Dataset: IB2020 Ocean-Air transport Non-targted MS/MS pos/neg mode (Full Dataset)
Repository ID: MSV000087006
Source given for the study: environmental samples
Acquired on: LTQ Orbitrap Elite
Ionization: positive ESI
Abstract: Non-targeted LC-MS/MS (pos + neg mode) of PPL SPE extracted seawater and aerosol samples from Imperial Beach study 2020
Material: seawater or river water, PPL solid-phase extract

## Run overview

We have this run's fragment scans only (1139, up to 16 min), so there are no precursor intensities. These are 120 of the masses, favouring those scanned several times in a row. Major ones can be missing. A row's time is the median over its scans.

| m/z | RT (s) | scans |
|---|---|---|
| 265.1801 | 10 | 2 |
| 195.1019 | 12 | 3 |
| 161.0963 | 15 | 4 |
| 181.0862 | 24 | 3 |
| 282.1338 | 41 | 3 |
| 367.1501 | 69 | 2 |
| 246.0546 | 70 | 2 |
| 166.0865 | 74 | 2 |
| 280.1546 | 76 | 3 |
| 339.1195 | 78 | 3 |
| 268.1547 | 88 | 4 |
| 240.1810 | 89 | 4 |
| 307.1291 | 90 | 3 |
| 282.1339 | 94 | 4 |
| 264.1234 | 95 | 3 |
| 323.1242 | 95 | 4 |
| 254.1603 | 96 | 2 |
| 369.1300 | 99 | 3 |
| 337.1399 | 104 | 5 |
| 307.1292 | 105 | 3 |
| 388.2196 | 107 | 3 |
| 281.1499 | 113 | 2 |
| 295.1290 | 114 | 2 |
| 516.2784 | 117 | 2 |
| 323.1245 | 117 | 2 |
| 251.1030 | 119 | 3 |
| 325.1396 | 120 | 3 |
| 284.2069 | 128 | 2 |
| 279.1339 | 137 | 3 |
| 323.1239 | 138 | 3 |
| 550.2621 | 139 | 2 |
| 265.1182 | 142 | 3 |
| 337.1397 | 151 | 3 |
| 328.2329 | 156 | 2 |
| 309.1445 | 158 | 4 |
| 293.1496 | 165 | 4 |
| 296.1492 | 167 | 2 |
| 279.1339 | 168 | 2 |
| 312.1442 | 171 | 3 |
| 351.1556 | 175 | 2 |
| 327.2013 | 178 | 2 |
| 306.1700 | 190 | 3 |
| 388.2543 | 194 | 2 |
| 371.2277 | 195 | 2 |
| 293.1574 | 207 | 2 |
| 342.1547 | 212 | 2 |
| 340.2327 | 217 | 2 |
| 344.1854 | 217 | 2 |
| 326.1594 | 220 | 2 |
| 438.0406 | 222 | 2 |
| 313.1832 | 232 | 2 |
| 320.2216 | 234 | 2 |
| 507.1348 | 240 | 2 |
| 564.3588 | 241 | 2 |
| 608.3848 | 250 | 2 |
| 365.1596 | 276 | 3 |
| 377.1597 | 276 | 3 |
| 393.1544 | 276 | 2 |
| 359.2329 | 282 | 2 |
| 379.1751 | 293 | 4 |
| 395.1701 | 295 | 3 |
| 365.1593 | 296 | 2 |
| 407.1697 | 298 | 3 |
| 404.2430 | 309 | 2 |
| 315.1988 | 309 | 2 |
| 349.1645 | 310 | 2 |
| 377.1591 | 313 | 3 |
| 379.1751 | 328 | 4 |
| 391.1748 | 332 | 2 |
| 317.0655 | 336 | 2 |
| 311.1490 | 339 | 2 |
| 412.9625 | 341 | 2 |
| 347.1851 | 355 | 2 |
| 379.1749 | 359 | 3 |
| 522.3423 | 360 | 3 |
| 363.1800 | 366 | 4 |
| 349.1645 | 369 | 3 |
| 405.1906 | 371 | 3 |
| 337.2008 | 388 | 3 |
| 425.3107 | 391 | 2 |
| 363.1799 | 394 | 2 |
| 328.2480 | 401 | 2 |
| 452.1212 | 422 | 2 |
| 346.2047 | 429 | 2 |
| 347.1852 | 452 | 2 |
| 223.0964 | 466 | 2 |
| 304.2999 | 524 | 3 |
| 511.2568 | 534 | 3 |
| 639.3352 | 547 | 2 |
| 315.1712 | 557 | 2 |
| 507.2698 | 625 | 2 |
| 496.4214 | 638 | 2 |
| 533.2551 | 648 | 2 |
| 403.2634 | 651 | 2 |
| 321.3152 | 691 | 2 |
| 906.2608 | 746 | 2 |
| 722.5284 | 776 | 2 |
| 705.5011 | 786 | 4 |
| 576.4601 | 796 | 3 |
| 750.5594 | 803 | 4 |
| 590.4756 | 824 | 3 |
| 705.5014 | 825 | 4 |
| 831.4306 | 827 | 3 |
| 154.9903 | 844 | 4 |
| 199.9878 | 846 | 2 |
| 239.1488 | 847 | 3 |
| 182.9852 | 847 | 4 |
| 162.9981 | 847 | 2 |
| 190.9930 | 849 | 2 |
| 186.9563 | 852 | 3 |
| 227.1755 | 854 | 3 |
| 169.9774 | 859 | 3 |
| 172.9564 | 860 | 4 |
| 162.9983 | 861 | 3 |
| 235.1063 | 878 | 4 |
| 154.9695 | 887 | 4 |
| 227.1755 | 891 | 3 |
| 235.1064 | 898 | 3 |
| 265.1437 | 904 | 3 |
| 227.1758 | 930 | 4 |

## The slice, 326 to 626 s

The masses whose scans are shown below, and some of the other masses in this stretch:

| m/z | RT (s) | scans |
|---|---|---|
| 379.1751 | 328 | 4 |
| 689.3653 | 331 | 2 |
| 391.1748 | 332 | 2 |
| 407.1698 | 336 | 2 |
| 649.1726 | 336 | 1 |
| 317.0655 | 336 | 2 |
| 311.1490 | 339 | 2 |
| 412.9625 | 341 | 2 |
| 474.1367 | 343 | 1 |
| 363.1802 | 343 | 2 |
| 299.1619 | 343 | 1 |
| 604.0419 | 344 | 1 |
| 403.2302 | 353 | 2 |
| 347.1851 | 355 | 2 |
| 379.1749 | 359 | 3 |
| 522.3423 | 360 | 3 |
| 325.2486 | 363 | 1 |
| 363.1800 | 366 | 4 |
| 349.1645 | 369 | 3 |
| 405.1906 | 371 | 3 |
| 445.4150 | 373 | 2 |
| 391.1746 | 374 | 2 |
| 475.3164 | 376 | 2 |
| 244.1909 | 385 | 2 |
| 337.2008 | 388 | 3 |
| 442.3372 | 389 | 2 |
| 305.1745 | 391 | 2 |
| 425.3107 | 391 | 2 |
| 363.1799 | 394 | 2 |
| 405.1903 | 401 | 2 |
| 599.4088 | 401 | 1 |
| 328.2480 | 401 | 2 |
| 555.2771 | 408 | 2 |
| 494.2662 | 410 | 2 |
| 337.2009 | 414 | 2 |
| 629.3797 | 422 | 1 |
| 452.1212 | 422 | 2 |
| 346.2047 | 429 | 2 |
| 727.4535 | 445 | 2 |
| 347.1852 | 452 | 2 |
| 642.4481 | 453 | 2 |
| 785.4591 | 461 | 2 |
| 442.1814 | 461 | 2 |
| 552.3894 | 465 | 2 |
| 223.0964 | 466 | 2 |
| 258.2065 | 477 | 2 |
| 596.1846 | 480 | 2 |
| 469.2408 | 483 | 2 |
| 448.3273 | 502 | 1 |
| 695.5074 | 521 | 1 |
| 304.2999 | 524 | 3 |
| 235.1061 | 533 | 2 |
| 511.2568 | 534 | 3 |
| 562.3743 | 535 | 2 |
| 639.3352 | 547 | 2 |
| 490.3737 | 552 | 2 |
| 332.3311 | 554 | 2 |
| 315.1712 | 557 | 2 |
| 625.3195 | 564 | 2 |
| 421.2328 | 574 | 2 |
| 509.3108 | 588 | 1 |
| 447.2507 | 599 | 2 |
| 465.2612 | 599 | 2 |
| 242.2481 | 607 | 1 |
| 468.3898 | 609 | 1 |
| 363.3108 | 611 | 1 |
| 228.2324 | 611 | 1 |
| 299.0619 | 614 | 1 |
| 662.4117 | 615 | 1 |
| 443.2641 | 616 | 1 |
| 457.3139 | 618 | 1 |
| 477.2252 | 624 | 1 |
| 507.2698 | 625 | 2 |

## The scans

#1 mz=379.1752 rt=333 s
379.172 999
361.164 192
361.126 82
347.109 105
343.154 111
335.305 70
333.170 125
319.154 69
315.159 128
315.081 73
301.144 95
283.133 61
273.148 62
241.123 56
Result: Likely formula C20H26O7 ([M+H]+, ion C20H27O7+).
Peak formulas, by exact mass: 273.148 C17H21O3+ (C3H6O4 lost); 283.133 C18H19O3+; 315.159 C19H23O4+ (CH2O2 + H2O lost); 333.170 C19H25O5+ (CH2O2 lost); 343.154 C20H23O5+ (2 H2O lost); 361.164 C20H25O6+ (H2O lost); 379.172 C20H27O7+ precursor

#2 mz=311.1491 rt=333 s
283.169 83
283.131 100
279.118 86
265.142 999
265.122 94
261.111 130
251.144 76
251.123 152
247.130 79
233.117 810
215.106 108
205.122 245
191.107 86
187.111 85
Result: Likely formula C16H22O6 ([M+H]+, ion C16H23O6+).
Peak formulas, by exact mass: 187.111 C13H15O+ (C3H8O5 lost); 191.107 C12H15O2+ (C4H8O4 lost); 205.122 C13H17O2+ (C3H6O4 lost); 215.106 C14H15O2+; 233.117 C14H17O3+ (C2H6O3 lost); 261.111 C15H17O4+; 265.142 C15H21O4+ (CH2O2 lost)

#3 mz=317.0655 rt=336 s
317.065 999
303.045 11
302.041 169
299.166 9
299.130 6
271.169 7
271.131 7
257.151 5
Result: The ion is C16H13O7+.
Peak formulas, by exact mass: 302.041 C15H10O7+•; 317.065 C16H13O7+ precursor

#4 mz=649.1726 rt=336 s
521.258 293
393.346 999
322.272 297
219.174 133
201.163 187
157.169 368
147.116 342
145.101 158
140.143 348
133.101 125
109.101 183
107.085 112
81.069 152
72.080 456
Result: Fragments with one fitting formula: 157.169 C9H21N2+, 147.116 C11H15+, 145.101 C11H13+, 140.143 C9H18N+, 133.101 C10H13+, 109.101 C8H13+, 107.085 C8H11+, 81.069 C6H9+, 72.080 C4H10N+.

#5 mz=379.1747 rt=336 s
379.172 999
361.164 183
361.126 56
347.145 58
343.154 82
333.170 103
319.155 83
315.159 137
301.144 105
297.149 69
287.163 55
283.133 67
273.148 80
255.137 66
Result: Likely formula C20H26O7 ([M+H]+, ion C20H27O7+).
Peak formulas, by exact mass: 255.137 C17H19O2+ (C3H8O5 lost); 273.148 C17H21O3+ (C3H6O4 lost); 283.133 C18H19O3+; 287.163 C18H23O3+ (C2H4O4 lost); 315.159 C19H23O4+ (CH2O2 + H2O lost); 343.154 C20H23O5+ (2 H2O lost); 361.164 C20H25O6+ (H2O lost); 379.172 C20H27O7+ precursor

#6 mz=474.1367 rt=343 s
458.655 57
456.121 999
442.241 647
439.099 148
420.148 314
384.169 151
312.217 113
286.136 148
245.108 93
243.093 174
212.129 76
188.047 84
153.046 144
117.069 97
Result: Precursor loses H2O + NH3 to 439.099. Fragments with one fitting formula: 117.069 C9H9+.

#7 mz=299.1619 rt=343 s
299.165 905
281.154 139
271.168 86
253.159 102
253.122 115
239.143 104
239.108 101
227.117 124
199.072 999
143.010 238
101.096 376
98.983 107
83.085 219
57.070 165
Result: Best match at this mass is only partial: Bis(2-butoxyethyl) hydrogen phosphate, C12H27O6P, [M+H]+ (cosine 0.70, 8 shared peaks). Candidate ion formulas, none certain: C12H28O6P+ 0.88. The first would be C12H27O6P as [M+H]+. Assuming C12H28O6P+: assigned ions: 199.072 C6H16O5P+, 143.010 C2H8O5P+, 101.096 C6H13O+, 98.983 H4O4P+, 83.085 C6H11+, 57.070 C4H9+.

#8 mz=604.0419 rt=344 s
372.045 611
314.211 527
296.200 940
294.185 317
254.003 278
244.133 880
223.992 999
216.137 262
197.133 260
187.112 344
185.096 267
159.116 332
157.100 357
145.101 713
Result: Fragments with one fitting formula: 159.116 C12H15+, 157.100 C12H13+, 145.101 C11H13+.

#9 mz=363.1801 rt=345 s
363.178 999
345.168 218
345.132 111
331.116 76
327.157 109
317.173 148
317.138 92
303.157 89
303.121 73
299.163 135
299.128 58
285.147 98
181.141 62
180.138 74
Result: Likely formula C20H26O6 ([M+H]+, ion C20H27O6+).
Peak formulas, by exact mass: 285.147 C18H21O3+ (C2H6O3 lost); 299.128 C18H19O4+; 299.163 C19H23O3+ (CH2O2 + H2O lost); 303.121 C17H19O5+ (C3H8O lost); 303.157 C18H23O4+ (C2H4O2 lost); 317.138 C18H21O5+ (C2H6O lost); 317.173 C19H25O4+ (CH2O2 lost); 327.157 C20H23O4+ (2 H2O lost); 345.168 C20H25O5+ (H2O lost); 363.178 C20H27O6+ precursor

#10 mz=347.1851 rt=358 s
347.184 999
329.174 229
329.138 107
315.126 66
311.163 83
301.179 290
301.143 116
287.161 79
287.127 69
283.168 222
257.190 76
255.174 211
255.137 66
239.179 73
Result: The ion is C20H27O5+.
Peak formulas, by exact mass: 239.179 C18H23+ (C2H4O5 lost); 255.137 C17H19O2+ (C3H8O3 lost); 255.174 C18H23O+ (C2H4O4 lost); 257.190 C18H25O+ (C2H2O4 lost); 283.168 C19H23O2+ (CH2O2 + H2O lost); 287.127 C17H19O4+ (C3H8O lost); 301.143 C18H21O4+ (C2H6O lost); 301.179 C19H25O3+ (CH2O2 lost); 311.163 C20H23O3+ (2 H2O lost); 329.174 C20H25O4+ (H2O lost); 347.184 C20H27O5+ precursor

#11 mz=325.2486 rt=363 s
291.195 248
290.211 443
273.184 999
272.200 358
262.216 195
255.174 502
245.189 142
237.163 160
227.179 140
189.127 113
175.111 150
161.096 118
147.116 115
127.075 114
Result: Ion formula probably C18H33N2O3+. This ion alone may not settle the call. Much of the strong signal is not assigned to this ion.

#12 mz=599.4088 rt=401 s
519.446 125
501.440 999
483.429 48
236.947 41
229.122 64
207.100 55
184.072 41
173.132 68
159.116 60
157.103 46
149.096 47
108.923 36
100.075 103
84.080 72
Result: Likely formula C32H58N2O6S ([M+H]+, ion C32H59N2O6S+).
Candidates for C32H58N2O6S [M+H]+, with the chance of each: CC(=O)NCCCNC1CCC2(C)C(C1)CC(O)C1C2CCC2(C)C(C(C)CCC(OS(=O)(=O)O)C(C)C)CCC12 (in silico) (0.14); none of these (0.86)
Peak formulas, by exact mass: 84.080 C5H10N+; 100.075 C5H10NO+; 149.096 C10H13O+; 159.116 C12H15+; 173.132 C13H17+; 207.100 C12H15O3+; 229.122 C15H17O2+; 501.440 C32H57N2O2+ (H2O4S lost)

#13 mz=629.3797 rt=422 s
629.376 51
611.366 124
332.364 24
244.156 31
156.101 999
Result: Precursor loses H2O to 611.366. Fragments with one fitting formula: 156.101 C8H14NO2+.

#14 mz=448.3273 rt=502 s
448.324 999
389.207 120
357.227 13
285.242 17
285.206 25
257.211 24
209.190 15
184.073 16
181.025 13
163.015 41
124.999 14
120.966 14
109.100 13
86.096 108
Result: Fragments with one fitting formula: 109.100 C8H13+, 86.096 C5H12N+.

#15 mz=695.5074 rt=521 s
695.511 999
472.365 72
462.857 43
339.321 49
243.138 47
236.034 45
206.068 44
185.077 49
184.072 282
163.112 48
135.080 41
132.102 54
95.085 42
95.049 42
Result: Fragments with one fitting formula: 135.080 C9H11O+, 95.085 C7H11+, 95.049 C6H7O+.

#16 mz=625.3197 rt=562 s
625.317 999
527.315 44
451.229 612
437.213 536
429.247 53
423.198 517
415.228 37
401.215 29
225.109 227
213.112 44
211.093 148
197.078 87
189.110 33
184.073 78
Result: Ion formula probably C30H50NaO12+.
Peak formulas, by exact mass: 197.078 C8H14NaO4+; 211.093 C9H16NaO4+; 213.112 C11H17O4+; 225.109 C10H18NaO4+; 401.215 C20H33O8+; 415.228 C19H36NaO8+; 423.198 C20H32NaO8+; 429.247 C22H37O8+ (C8H13NaO4 lost); 437.213 C21H34NaO8+ (C9H16O4 lost); 451.229 C22H36NaO8+ (C8H14O4 lost); 625.317 C30H50NaO12+ precursor

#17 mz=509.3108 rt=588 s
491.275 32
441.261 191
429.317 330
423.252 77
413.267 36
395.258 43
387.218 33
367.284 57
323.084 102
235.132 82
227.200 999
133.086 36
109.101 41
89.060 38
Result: Ion formula probably C28H45O8+.
Peak formulas, by exact mass: 109.101 C8H13+; 227.200 C14H27O2+; 235.132 C14H19O3+; 395.258 C26H35O3+; 423.252 C27H35O4+; 441.261 C27H37O5+

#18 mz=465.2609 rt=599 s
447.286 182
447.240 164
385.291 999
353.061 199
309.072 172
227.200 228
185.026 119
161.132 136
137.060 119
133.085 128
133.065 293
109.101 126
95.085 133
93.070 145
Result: Fragments with one fitting formula: 161.132 C12H17+, 137.060 C8H9O2+, 133.085 C6H13O3+, 109.101 C8H13+, 95.085 C7H11+, 93.070 C7H9+.

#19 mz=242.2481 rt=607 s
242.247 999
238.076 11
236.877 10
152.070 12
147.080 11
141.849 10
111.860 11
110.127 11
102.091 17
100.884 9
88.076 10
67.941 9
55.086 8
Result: Ion formula probably C15H32NO+.

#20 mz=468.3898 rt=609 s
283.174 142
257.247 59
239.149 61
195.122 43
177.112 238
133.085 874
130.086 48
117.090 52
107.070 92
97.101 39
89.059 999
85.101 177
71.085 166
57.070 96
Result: Likely formula C24H50O7 ([M+NH4]+, ion C24H54NO7+). Class: Organooxygen compounds.
Candidates for C24H50O7 [M+NH4]+, with the chance of each: Hexaethylene glycol monododecyl ether, CCCCCCCCCCCCOCCOCCOCCOCCOCCOCCO (0.38); CCCCCCCCCCC(C)OCCOCCOCCOCCOCCOCCO (in silico) (0.05); none of these (0.57)
Peak formulas, by exact mass: 57.070 C4H9+; 71.085 C5H11+; 85.101 C6H13+; 107.070 C4H11O3+; 117.090 C6H13O2+; 195.122 C8H19O5+; 239.149 C10H23O6+; 257.247 C16H33O2+; 283.174 C12H27O7+ (C12H27N lost)

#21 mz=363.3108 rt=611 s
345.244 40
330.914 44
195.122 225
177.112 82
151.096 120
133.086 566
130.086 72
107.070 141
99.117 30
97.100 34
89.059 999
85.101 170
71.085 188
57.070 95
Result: [M+H]+ of C20H42O5; a weak lead is 3,6,9,12-Tetraoxatetracosan-1-ol, CCCCCCCCCCCCOCCOCCOCCOCCO or something close to it.
Peak formulas, by exact mass: 57.070 C4H9+; 71.085 C5H11+; 85.101 C6H13+; 107.070 C4H11O3+; 151.096 C6H15O4+; 195.122 C8H19O5+ (C12H24 lost)

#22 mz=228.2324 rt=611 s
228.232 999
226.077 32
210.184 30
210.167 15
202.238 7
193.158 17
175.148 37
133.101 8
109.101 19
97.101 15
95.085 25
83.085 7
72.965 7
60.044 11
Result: Ion formula probably C14H30NO+. This scan alone may not settle the call.

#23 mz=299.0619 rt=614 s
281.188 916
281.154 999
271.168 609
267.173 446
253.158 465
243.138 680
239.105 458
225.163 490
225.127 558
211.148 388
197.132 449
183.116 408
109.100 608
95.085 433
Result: Fragments with one fitting formula: 95.085 C7H11+.

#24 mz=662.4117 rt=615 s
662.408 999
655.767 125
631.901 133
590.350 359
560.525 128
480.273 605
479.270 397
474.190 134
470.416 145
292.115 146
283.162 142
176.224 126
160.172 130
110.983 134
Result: The ion is C33H60NO12+. This scan alone may not settle the call.

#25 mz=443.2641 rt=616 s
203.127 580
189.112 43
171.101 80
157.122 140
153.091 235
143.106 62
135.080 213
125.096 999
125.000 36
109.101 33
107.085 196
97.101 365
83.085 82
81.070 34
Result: Likely formula C23H38O8 ([M+H]+, ion C23H39O8+).
Peak formulas, by exact mass: 83.085 C6H11+; 97.101 C7H13+; 107.085 C8H11+; 125.096 C8H13O+; 135.080 C9H11O+; 143.106 C8H15O2+; 153.091 C9H13O2+; 157.122 C9H17O2+; 171.101 C9H15O3+; 189.112 C9H17O4+; 203.127 C10H19O4+

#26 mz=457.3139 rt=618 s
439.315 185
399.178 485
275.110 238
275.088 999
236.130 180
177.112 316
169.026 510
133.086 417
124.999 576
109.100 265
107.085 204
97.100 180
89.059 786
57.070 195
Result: Fragments with one fitting formula: 133.086 C6H13O3+, 109.100 C8H13+, 107.085 C8H11+, 97.100 C7H13+, 89.059 C4H9O2+, 57.070 C4H9+. Often a marker: 133.086 (polyethylene glycol unit), 89.059 (polyethylene glycol unit); isomers are possible.

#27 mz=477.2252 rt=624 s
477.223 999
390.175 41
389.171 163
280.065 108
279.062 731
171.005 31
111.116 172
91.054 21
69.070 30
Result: [M+Na]+ of C27H34O6; a weak lead is CC(C)C(=O)OCC(C)(C)C(OC(=O)c1ccccc1C(=O)OCc1ccccc1)C(C)C or something close to it.
Peak formulas, by exact mass: 69.070 C5H9+; 111.116 C8H15+; 279.062 C15H12NaO4+ (C12H22O2 lost); 389.171 C23H26NaO4+ (C4H8O2 lost); 477.223 C27H34NaO6+ precursor

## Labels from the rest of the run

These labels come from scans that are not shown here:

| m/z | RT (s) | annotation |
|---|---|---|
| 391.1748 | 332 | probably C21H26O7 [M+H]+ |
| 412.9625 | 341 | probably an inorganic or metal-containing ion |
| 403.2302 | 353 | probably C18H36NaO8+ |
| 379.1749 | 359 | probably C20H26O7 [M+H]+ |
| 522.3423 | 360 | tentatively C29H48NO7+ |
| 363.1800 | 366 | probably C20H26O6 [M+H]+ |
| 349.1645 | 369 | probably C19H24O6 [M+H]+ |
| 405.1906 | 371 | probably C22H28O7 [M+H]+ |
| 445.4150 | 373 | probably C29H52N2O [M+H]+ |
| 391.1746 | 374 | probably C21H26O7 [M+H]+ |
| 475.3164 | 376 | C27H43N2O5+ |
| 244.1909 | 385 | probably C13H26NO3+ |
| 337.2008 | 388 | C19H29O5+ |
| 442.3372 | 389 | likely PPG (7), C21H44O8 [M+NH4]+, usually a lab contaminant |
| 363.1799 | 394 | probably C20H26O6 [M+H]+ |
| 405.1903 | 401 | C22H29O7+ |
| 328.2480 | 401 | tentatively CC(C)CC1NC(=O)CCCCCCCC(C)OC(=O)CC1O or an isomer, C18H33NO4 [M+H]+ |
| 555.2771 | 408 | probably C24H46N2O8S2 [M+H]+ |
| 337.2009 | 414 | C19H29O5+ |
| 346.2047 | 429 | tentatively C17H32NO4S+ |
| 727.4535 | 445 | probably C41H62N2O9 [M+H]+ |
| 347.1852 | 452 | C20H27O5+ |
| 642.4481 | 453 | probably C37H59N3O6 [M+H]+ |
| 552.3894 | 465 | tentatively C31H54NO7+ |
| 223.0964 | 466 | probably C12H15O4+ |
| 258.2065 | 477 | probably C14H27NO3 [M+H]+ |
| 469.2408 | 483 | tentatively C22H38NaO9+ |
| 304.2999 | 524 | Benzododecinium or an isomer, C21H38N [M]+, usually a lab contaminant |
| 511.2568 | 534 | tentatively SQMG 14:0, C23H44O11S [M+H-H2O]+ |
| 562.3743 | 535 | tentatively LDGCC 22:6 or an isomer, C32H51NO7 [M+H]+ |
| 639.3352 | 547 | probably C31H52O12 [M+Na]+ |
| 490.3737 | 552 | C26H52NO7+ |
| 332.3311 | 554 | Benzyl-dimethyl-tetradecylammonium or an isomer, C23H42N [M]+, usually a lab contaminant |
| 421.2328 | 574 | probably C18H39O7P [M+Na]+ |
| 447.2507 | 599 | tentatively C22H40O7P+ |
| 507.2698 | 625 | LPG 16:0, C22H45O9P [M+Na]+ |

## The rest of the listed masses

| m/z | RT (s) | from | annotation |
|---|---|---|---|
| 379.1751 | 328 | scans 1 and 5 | probably C20H26O7 [M+H]+ |
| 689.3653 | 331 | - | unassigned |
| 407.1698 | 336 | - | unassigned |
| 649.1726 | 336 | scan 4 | unassigned |
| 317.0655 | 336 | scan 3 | C16H13O7+ |
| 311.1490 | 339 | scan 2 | probably C16H22O6 [M+H]+ |
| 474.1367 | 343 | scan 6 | unassigned |
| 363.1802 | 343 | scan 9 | probably C20H26O6 [M+H]+ |
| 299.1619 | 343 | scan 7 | unassigned |
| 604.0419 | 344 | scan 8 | unassigned |
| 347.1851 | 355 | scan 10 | C20H27O5+ |
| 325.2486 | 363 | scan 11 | tentatively C18H33N2O3+ (the spectrum may be mixed) |
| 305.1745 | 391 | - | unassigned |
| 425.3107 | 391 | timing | probably [M+H]+ of the molecule that gives 442.3372 (likely PPG (7)), usually a lab contaminant |
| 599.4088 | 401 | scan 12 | probably C32H58N2O6S [M+H]+ |
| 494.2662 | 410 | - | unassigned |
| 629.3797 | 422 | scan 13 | unassigned |
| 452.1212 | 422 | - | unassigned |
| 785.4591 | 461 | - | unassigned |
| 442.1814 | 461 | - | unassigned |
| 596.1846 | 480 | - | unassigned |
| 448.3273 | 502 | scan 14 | unassigned |
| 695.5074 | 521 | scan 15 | unassigned |
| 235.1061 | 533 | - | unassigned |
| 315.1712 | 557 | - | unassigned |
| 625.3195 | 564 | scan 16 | tentatively C30H50NaO12+ |
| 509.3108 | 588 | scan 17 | tentatively C28H45O8+ |
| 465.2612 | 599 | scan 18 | unassigned |
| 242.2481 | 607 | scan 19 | tentatively C15H32NO+ |
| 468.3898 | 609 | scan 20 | probably C24H50O7 [M+NH4]+ |
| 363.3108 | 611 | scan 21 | tentatively 3,6,9,12-Tetraoxatetracosan-1-ol or an isomer, C20H42O5 [M+H]+, usually a lab contaminant |
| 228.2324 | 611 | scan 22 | tentatively C14H30NO+ |
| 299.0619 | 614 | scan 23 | unassigned |
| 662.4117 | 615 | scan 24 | probably C33H60NO12+ |
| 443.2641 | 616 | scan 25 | probably C23H38O8 [M+H]+ |
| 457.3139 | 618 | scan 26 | unassigned |
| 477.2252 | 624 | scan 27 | tentatively CC(C)C(=O)OCC(C)(C)C(OC(=O)c1ccccc1C(=O)OCc1ccccc1)C(C)C or an isomer, C27H34O6 [M+Na]+, usually a lab contaminant |

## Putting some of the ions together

- At 389 s, 2 masses probably come from one molecule, likely PPG (7) (C21H44O8), usually a lab contaminant: 442.3372 [M+NH4]+ and 425.3107 [M+H]+.